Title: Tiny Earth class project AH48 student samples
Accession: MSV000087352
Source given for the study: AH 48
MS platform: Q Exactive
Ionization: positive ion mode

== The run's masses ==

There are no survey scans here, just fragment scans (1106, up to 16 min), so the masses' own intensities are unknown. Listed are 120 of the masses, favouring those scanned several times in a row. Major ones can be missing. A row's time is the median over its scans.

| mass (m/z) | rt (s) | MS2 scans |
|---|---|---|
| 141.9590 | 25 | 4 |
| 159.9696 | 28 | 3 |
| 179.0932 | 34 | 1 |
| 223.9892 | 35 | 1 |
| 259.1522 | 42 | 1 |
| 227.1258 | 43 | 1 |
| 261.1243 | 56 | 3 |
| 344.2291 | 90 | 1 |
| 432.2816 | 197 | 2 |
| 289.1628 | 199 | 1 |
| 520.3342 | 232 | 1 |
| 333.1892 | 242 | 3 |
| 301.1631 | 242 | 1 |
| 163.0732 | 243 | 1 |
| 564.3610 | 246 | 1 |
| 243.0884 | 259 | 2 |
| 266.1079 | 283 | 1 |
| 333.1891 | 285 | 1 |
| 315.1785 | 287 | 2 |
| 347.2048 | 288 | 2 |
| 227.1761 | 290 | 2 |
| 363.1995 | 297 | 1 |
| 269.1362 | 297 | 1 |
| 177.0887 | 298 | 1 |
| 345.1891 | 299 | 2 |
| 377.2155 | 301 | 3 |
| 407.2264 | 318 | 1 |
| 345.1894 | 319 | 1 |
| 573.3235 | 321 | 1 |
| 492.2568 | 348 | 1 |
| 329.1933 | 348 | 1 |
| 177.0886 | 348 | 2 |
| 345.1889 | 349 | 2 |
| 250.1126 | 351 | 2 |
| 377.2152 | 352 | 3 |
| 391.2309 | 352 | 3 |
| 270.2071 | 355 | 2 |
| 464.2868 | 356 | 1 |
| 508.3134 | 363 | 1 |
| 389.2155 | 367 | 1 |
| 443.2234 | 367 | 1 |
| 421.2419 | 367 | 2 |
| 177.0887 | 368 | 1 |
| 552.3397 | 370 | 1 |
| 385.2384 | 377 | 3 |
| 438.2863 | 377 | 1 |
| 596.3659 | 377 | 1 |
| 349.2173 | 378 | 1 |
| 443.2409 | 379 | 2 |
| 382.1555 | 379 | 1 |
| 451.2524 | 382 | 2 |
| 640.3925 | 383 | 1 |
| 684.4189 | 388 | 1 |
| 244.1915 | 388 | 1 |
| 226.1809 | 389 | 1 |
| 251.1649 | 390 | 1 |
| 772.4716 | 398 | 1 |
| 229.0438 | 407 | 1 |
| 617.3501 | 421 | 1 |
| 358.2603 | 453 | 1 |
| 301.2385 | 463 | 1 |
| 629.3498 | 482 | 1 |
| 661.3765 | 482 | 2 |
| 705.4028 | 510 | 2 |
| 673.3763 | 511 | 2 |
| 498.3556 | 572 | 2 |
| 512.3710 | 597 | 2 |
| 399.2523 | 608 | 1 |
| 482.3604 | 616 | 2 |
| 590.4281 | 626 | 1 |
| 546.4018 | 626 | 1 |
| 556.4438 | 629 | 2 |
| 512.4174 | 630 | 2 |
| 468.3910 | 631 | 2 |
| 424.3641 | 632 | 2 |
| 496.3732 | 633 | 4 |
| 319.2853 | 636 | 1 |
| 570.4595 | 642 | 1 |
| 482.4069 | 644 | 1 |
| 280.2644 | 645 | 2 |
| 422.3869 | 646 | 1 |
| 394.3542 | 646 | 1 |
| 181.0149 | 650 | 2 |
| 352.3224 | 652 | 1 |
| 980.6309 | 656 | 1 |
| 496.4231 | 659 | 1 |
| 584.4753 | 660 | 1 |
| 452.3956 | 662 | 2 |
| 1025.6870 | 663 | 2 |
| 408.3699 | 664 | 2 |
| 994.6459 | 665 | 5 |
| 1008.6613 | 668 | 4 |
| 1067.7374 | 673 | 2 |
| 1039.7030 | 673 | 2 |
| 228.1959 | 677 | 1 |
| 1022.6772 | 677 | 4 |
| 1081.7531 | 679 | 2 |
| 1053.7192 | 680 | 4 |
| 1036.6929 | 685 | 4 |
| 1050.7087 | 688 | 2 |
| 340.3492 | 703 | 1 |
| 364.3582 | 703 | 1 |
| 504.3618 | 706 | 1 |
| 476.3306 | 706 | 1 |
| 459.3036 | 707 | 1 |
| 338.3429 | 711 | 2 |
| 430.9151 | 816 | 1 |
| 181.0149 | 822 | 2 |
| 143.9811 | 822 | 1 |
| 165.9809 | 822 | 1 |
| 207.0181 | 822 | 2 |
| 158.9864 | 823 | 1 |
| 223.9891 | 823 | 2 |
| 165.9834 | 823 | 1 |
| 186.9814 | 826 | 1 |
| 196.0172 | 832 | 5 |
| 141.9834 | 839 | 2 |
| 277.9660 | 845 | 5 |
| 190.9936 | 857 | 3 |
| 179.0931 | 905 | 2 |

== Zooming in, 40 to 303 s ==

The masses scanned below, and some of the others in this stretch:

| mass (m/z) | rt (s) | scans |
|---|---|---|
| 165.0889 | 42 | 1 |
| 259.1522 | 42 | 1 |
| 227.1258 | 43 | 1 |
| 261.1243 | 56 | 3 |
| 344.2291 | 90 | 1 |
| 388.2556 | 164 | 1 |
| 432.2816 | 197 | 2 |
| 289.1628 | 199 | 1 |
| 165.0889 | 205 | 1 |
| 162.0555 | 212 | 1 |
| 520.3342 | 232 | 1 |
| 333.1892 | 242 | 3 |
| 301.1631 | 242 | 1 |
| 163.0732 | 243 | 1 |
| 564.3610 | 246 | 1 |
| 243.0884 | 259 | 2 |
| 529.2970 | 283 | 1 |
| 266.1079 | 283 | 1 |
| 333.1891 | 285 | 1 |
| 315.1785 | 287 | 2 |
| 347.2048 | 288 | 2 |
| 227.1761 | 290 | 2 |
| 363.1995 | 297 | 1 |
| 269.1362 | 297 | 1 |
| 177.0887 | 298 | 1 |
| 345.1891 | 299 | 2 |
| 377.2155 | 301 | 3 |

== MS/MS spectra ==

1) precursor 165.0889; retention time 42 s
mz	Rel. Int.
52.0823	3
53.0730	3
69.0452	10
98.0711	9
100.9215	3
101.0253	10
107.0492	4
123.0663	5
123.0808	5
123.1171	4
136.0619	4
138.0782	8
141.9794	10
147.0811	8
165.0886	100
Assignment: Ion formula C6H9N6+; adduct and structure open. This scan alone may not settle the call.

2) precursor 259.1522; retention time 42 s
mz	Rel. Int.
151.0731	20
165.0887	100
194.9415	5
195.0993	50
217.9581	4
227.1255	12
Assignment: Ion C9H19N6O3+, likely [M+H]+ of C9H18N6O3; structure open. Estimated probability 0.97. Class: Triazines.
Peak assignments:
227.1255 C8H15N6O2+ loss of CH4O
195.0993 C7H11N6O+
165.0887 C6H9N6+
Ranked candidates for C9H18N6O3 [M+H]+:
COCNc1nc(NCOC)nc(NCOC)n1 (0.45)
COCNc1nc(N)nc(N(COC)COC)n1 (0.24)
none of these (0.31)

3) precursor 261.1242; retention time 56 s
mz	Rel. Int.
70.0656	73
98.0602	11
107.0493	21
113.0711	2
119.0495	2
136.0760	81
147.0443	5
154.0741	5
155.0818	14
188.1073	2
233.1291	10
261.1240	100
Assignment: Neutral formula C14H16N2O3 ([M+H]+); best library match cyclo(tyrosyl-prolyl), SMILES O=C1C(Cc2ccc(O)cc2)N=C(O)C2CCCN12.
Peak assignments:
261.1240 C14H17N2O3+ precursor
233.1291 C13H17N2O2+ loss of CO
188.1073 C12H14NO+ loss of C2H3NO2
155.0818 C7H11N2O2+ (piece *C1N=C(O)C2CCCN2C1=O)
147.0443 C9H7O2+ loss of C5H10N2O
136.0760 C8H10NO+ tyrosine immonium
119.0495 C8H7O+ loss of C6H10N2O2
113.0711 C5H9N2O+ loss of C9H8O2
107.0493 C7H7O+ hydroxybenzyl
98.0602 C5H8NO+ loss of C9H9NO2
70.0656 C4H8N+ pyrrolinium (proline/pyrrolidine immonium)

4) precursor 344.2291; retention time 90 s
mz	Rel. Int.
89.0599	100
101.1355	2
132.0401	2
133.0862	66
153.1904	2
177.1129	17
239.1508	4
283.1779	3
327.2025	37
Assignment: [M+NH4]+ of C14H30O8: heptaethylene glycol, OCCOCCOCCOCCOCCOCCOCCO. Estimated probability 0.96. Class: Organooxygen compounds.
Peak assignments:
327.2025 C14H31O8+ loss of NH3
177.1129 C8H17O4+ (piece *CCOCCOCCOCCO)
133.0862 C6H13O3+ (piece *CCOCCOCCO)
89.0599 C4H9O2+ (piece *CCOCCO)
Ranked candidates for C14H30O8 [M+NH4]+:
heptaethylene glycol, OCCOCCOCCOCCOCCOCCOCCO (0.96)
none of these (0.04)

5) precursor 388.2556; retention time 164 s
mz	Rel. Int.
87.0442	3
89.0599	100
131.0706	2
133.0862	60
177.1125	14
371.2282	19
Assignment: [M+NH4]+ of C16H34O9: Octaethylene glycol, OCCOCCOCCOCCOCCOCCOCCOCCO. Estimated probability 0.90.
Peak assignments:
371.2282 C16H35O9+ loss of NH3
177.1125 C8H17O4+ (piece *CCOCCOCCOCCO)
133.0862 C6H13O3+ (piece *CCOCCOCCO)
89.0599 C4H9O2+ (piece *CCOCCO)
Ranked candidates for C16H34O9 [M+NH4]+:
Octaethylene glycol, OCCOCCOCCOCCOCCOCCOCCOCCO (0.90)
none of these (0.10)

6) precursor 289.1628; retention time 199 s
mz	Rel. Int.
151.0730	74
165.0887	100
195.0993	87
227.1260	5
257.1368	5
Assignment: Ion formula C10H21N6O4+; adduct and structure open. Estimated probability 0.95. Class: Organooxygen compounds.
Peak assignments:
257.1368 C9H17N6O3+ loss of CH4O
227.1260 C8H15N6O2+ loss of C2H6O2
195.0993 C7H11N6O+

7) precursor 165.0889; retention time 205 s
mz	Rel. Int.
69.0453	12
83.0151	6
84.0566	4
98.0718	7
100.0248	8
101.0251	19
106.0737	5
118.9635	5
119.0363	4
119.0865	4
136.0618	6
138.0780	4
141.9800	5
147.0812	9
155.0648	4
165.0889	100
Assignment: Ion formula probably C6H9N6+. This spectrum alone may not be enough to confirm it.

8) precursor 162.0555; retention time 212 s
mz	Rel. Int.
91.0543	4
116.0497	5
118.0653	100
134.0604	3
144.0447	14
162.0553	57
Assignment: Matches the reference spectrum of Indole-3-carboxylic acid. Formula C9H7NO2, ion [M+H]+, structure O=C(O)c1c[nH]c2ccccc12. Compound class: Organoheterocyclic compounds / Indoles and derivatives.
Peak assignments:
162.0553 C9H8NO2+ precursor
144.0447 C9H6NO+ loss of H2O
134.0604 C8H8NO+ loss of CO
118.0653 C8H8N+ loss of CO2
116.0497 C8H6N+ loss of CH2O2
91.0543 C7H7+ loss of C2HNO2

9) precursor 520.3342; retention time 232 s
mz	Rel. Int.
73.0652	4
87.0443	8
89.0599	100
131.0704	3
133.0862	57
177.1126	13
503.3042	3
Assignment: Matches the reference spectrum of undecaethylene glycol. Formula C22H46O12, ion [M+NH4]+, structure OCCOCCOCCOCCOCCOCCOCCOCCOCCOCCOCCO.
Peak assignments:
177.1126 C8H17O4+ (piece *CCOCCOCCOCCO)
133.0862 C6H13O3+ (piece *CCOCCOCCO)
131.0704 C6H11O3+
89.0599 C4H9O2+ (piece *CCOCCO)
87.0443 C4H7O2+
73.0652 C4H9O+

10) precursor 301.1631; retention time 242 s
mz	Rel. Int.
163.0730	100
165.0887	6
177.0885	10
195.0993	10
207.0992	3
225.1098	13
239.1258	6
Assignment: Ion C11H21N6O4+, likely [M+H]+ of C11H20N6O4; structure open. Estimated probability 0.94.
Peak assignments:
239.1258 C9H15N6O2+ loss of C2H6O2
225.1098 C8H13N6O2+ loss of C3H8O2
195.0993 C7H11N6O+ loss of C4H10O3
165.0887 C6H9N6+ loss of C5H12O4
163.0730 C6H7N6+
Ranked candidates:
COCNc1nc(N(CO)COC)nc(N(CO)COC)n1 as [M+H-H2O]+ (0.18)
COCNc1nc(NC(C)=O)nc(N(COC)COC)n1 as [M+H]+ (0.07)
COCN(CO)c1nc(NCO)nc(N(COC)COC)n1 as [M+H-H2O]+ (0.06)
COCNc1nc(N(C)COC)nc(N(C=O)COC)n1 as [M+H]+ (0.04)
none of these (0.65)

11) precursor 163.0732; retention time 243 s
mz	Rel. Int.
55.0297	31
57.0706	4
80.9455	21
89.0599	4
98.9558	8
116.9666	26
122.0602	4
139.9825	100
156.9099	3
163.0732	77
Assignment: Ion formula probably C6H7N6+. May be an in-source fragment. Much of the strong signal is not assigned to this ion.

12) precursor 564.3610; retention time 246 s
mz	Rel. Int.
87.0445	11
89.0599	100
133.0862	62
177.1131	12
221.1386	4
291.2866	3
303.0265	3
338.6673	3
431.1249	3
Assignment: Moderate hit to dodecaethylene glycol, OCCOCCOCCOCCOCCOCCOCCOCCOCCOCCOCCOCCO; C24H50O13 as [M+NH4]+. The formula is firmer than the structure.
Peak assignments:
221.1386 C10H21O5+
177.1131 C8H17O4+
133.0862 C6H13O3+
89.0599 C4H9O2+
87.0445 C4H7O2+

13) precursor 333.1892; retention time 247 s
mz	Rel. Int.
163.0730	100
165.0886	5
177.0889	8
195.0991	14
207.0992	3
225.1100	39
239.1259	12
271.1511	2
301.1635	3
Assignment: [M+H]+ of C12H24N6O5; a weak lead is COCN(COC)c1nc(NCO)nc(N(COC)COC)n1 or something close to it. Estimated probability 0.53.
Peak assignments:
239.1259 C9H15N6O2+
177.0889 C7H9N6+
165.0886 C6H9N6+
163.0730 C6H7N6+
Ranked candidates for C12H24N6O5 [M+H]+:
COCN(COC)c1nc(NCO)nc(N(COC)COC)n1 (0.38)
COCNc1nc(N(CO)COC)nc(N(COC)COC)n1 (0.30)
none of these (0.32)

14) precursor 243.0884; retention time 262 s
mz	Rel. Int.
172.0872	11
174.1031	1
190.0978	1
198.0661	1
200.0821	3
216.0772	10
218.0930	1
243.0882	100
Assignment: [M+H]+ of lumichrome (C12H10N4O2); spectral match. Cc1cc2nc3nc(O)nc(O)c3nc2cc1C. (Organoheterocyclic compounds / Pteridines and derivatives).
Peak assignments:
243.0882 C12H11N4O2+ precursor
216.0772 C11H10N3O2+ loss of HCN
200.0821 C11H10N3O+ loss of HNCO
198.0661 C11H8N3O+ loss of CH3NO
172.0872 C10H10N3+ loss of C2HNO2

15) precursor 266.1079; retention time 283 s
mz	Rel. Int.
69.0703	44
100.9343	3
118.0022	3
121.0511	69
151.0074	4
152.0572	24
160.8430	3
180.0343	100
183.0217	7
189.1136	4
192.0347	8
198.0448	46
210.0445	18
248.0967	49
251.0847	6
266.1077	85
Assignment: Ion C11H16N5OS+, likely [M+H]+ of C11H15N5OS; structure open. Estimated probability 0.94. Class: Imidazopyrimidines.
Peak assignments:
266.1077 C11H16N5OS+ precursor
248.0967 C11H14N5S+ loss of H2O
210.0445 C7H8N5OS+ loss of C4H8
198.0448 C6H8N5OS+ loss of C5H8
192.0347 C7H6N5S+ loss of C4H10O
180.0343 C6H6N5S+ loss of C5H10O
152.0572 C5H6N5O+ loss of C6H10S
121.0511 C5H5N4+ loss of C6H11NOS
69.0703 C5H9+ loss of C6H7N5OS
Ranked candidates for C11H15N5OS [M+H]+:
CC(C)=CCNc1nc(S(C)=O)nc2nc[nH]c12 (in silico) (0.21)
none of these (0.79)

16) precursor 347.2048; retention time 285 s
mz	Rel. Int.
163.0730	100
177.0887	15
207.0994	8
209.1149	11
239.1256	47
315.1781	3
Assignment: Tentatively COCNc1nc(N(COC)COC)nc(N(COC)COC)n1 (C13H26N6O5, [M+H]+). Estimated probability 0.69. Class: Triazines.
Peak assignments:
177.0887 C7H9N6+
163.0730 C6H7N6+
Ranked candidates for C13H26N6O5 [M+H]+:
COCNc1nc(N(COC)COC)nc(N(COC)COC)n1 (0.69)
none of these (0.31)

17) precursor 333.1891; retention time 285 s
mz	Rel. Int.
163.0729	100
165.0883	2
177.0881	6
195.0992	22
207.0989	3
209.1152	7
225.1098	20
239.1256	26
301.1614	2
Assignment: [M+H]+ of C12H24N6O5; a weak lead is COCN(COC)c1nc(NCO)nc(N(COC)COC)n1 or something close to it. Estimated probability 0.53.
Peak assignments:
239.1256 C9H15N6O2+
163.0729 C6H7N6+
Ranked candidates for C12H24N6O5 [M+H]+:
COCN(COC)c1nc(NCO)nc(N(COC)COC)n1 (0.29)
COCNc1nc(N(CO)COC)nc(N(COC)COC)n1 (0.29)
none of these (0.42)

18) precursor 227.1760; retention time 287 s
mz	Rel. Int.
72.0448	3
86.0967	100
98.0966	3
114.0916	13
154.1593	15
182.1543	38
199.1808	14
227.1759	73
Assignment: Ion formula C12H23N2O2+; adduct and structure open. Estimated probability 1.00. Class: Carboxylic acids and derivatives.
Peak assignments:
227.1759 C12H23N2O2+ precursor
199.1808 C11H23N2O+ loss of CO
182.1543 C11H20NO+ loss of CH3NO
154.1593 C10H20N+ loss of C2H3NO2
114.0916 C6H12NO+ loss of C6H11NO
86.0967 C5H12N+ loss of C7H11NO2

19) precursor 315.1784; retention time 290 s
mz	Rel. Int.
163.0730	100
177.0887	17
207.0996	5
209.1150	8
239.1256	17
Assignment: Comes out with scan 17, and the two masses fit one molecule, C12H24N6O5, as [M+H]+ there and [M+H-H2O]+ here. That would make the ion C12H23N6O4+.
Peak assignments:
239.1256 C9H15N6O2+ loss of C3H8O2
209.1150 C8H13N6O+ loss of C4H10O3
163.0730 C6H7N6+

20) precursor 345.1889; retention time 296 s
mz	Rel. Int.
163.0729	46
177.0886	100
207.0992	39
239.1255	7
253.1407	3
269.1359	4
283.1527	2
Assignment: Ion formula C13H25N6O5+; adduct and structure open. Another ion of the same compound would help confirm this. Estimated probability 0.91.
Peak assignments:
239.1255 C9H15N6O2+ loss of C4H10O3
177.0886 C7H9N6+
163.0729 C6H7N6+

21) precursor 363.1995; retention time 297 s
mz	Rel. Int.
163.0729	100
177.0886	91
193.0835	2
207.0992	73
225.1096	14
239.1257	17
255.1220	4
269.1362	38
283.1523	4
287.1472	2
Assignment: Ion C13H27N6O6+, likely [M+H]+ of C13H26N6O6; structure open. Estimated probability 0.94. Class: Organonitrogen compounds.
Peak assignments:
269.1362 C10H17N6O3+
177.0886 C7H9N6+
163.0729 C6H7N6+
Ranked candidates for C13H26N6O6 [M+H]+:
COCN(CO)c1nc(N(CO)COC)nc(N(COC)COC)n1 (0.46)
COCN(COC)c1nc(N(CO)CO)nc(N(COC)COC)n1 (0.23)
none of these (0.31)

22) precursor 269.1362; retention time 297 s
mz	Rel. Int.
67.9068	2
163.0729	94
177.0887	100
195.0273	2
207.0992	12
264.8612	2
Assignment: Unassigned.

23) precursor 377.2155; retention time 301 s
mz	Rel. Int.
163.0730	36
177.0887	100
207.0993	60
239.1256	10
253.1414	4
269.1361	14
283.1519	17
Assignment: [M+H]+ of C14H28N6O6; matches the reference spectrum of COCN(CO)c1nc(N(COC)COC)nc(N(COC)COC)n1.
Peak assignments:
283.1519 C11H19N6O3+
207.0993 C8H11N6O+
177.0887 C7H9N6+
163.0730 C6H7N6+

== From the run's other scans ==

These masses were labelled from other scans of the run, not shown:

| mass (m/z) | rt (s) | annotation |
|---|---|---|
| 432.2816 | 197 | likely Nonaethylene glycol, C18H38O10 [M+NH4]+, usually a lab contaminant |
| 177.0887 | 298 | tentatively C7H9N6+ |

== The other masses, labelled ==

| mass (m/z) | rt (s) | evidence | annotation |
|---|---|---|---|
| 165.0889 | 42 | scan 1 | probably C6H9N6+ |
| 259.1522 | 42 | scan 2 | probably C9H18N6O3 [M+H]+ |
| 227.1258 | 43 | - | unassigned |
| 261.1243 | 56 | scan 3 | putatively cyclo(tyrosyl-prolyl), C14H16N2O3 [M+H]+ |
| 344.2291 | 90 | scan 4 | heptaethylene glycol, C14H30O8 [M+NH4]+, usually a lab contaminant |
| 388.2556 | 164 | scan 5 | Octaethylene glycol, C16H34O9 [M+NH4]+, usually a lab contaminant |
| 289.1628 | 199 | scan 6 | C10H21N6O4+ |
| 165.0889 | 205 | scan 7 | tentatively C6H9N6+ |
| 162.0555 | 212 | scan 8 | putatively Indole-3-carboxylic acid, C9H7NO2 [M+H]+ |
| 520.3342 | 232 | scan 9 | putatively undecaethylene glycol, C22H46O12 [M+NH4]+, usually a lab contaminant |
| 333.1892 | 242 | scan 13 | tentatively COCN(COC)c1nc(NCO)nc(N(COC)COC)n1 or an isomer, C12H24N6O5 [M+H]+, usually a lab contaminant |
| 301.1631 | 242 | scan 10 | probably C11H20N6O4 [M+H]+ |
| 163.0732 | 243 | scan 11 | tentatively C6H7N6+ (the spectrum may be mixed) |
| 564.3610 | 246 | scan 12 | tentatively dodecaethylene glycol or an isomer, C24H50O13 [M+NH4]+, usually a lab contaminant |
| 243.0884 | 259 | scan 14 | putatively lumichrome, C12H10N4O2 [M+H]+ |
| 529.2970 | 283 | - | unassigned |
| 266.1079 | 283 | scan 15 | probably C11H15N5OS [M+H]+ |
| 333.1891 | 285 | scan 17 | tentatively COCN(COC)c1nc(NCO)nc(N(COC)COC)n1 or an isomer, C12H24N6O5 [M+H]+, usually a lab contaminant |
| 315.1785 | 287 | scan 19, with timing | probably [M+H-H2O]+ of the molecule that gives 333.1891 (tentatively COCN(COC)c1nc(NCO)nc(N(COC)COC)n1 or an isomer), usually a lab contaminant |
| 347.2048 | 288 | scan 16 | tentatively COCNc1nc(N(COC)COC)nc(N(COC)COC)n1, C13H26N6O5 [M+H]+, usually a lab contaminant |
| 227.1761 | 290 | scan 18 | C12H23N2O2+ |
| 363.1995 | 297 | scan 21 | probably C13H26N6O6 [M+H]+ |
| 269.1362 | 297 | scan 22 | unassigned |
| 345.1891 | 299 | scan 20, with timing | probably [M+H-H2O]+ of the molecule that gives 363.1995 (C13H26N6O6) |
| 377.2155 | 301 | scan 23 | putatively COCN(CO)c1nc(N(COC)COC)nc(N(COC)COC)n1, C14H28N6O6 [M+H]+, usually a lab contaminant |

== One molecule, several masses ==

- At 285 s, 2 masses probably come from one molecule, tentatively COCN(COC)c1nc(NCO)nc(N(COC)COC)n1 or an isomer (C12H24N6O5), usually a lab contaminant: 333.1891 [M+H]+ and 315.1785 [M+H-H2O]+.
- At 297 s, 2 masses probably come from one molecule, C13H26N6O6: 363.1995 [M+H]+ and 345.1891 [M+H-H2O]+.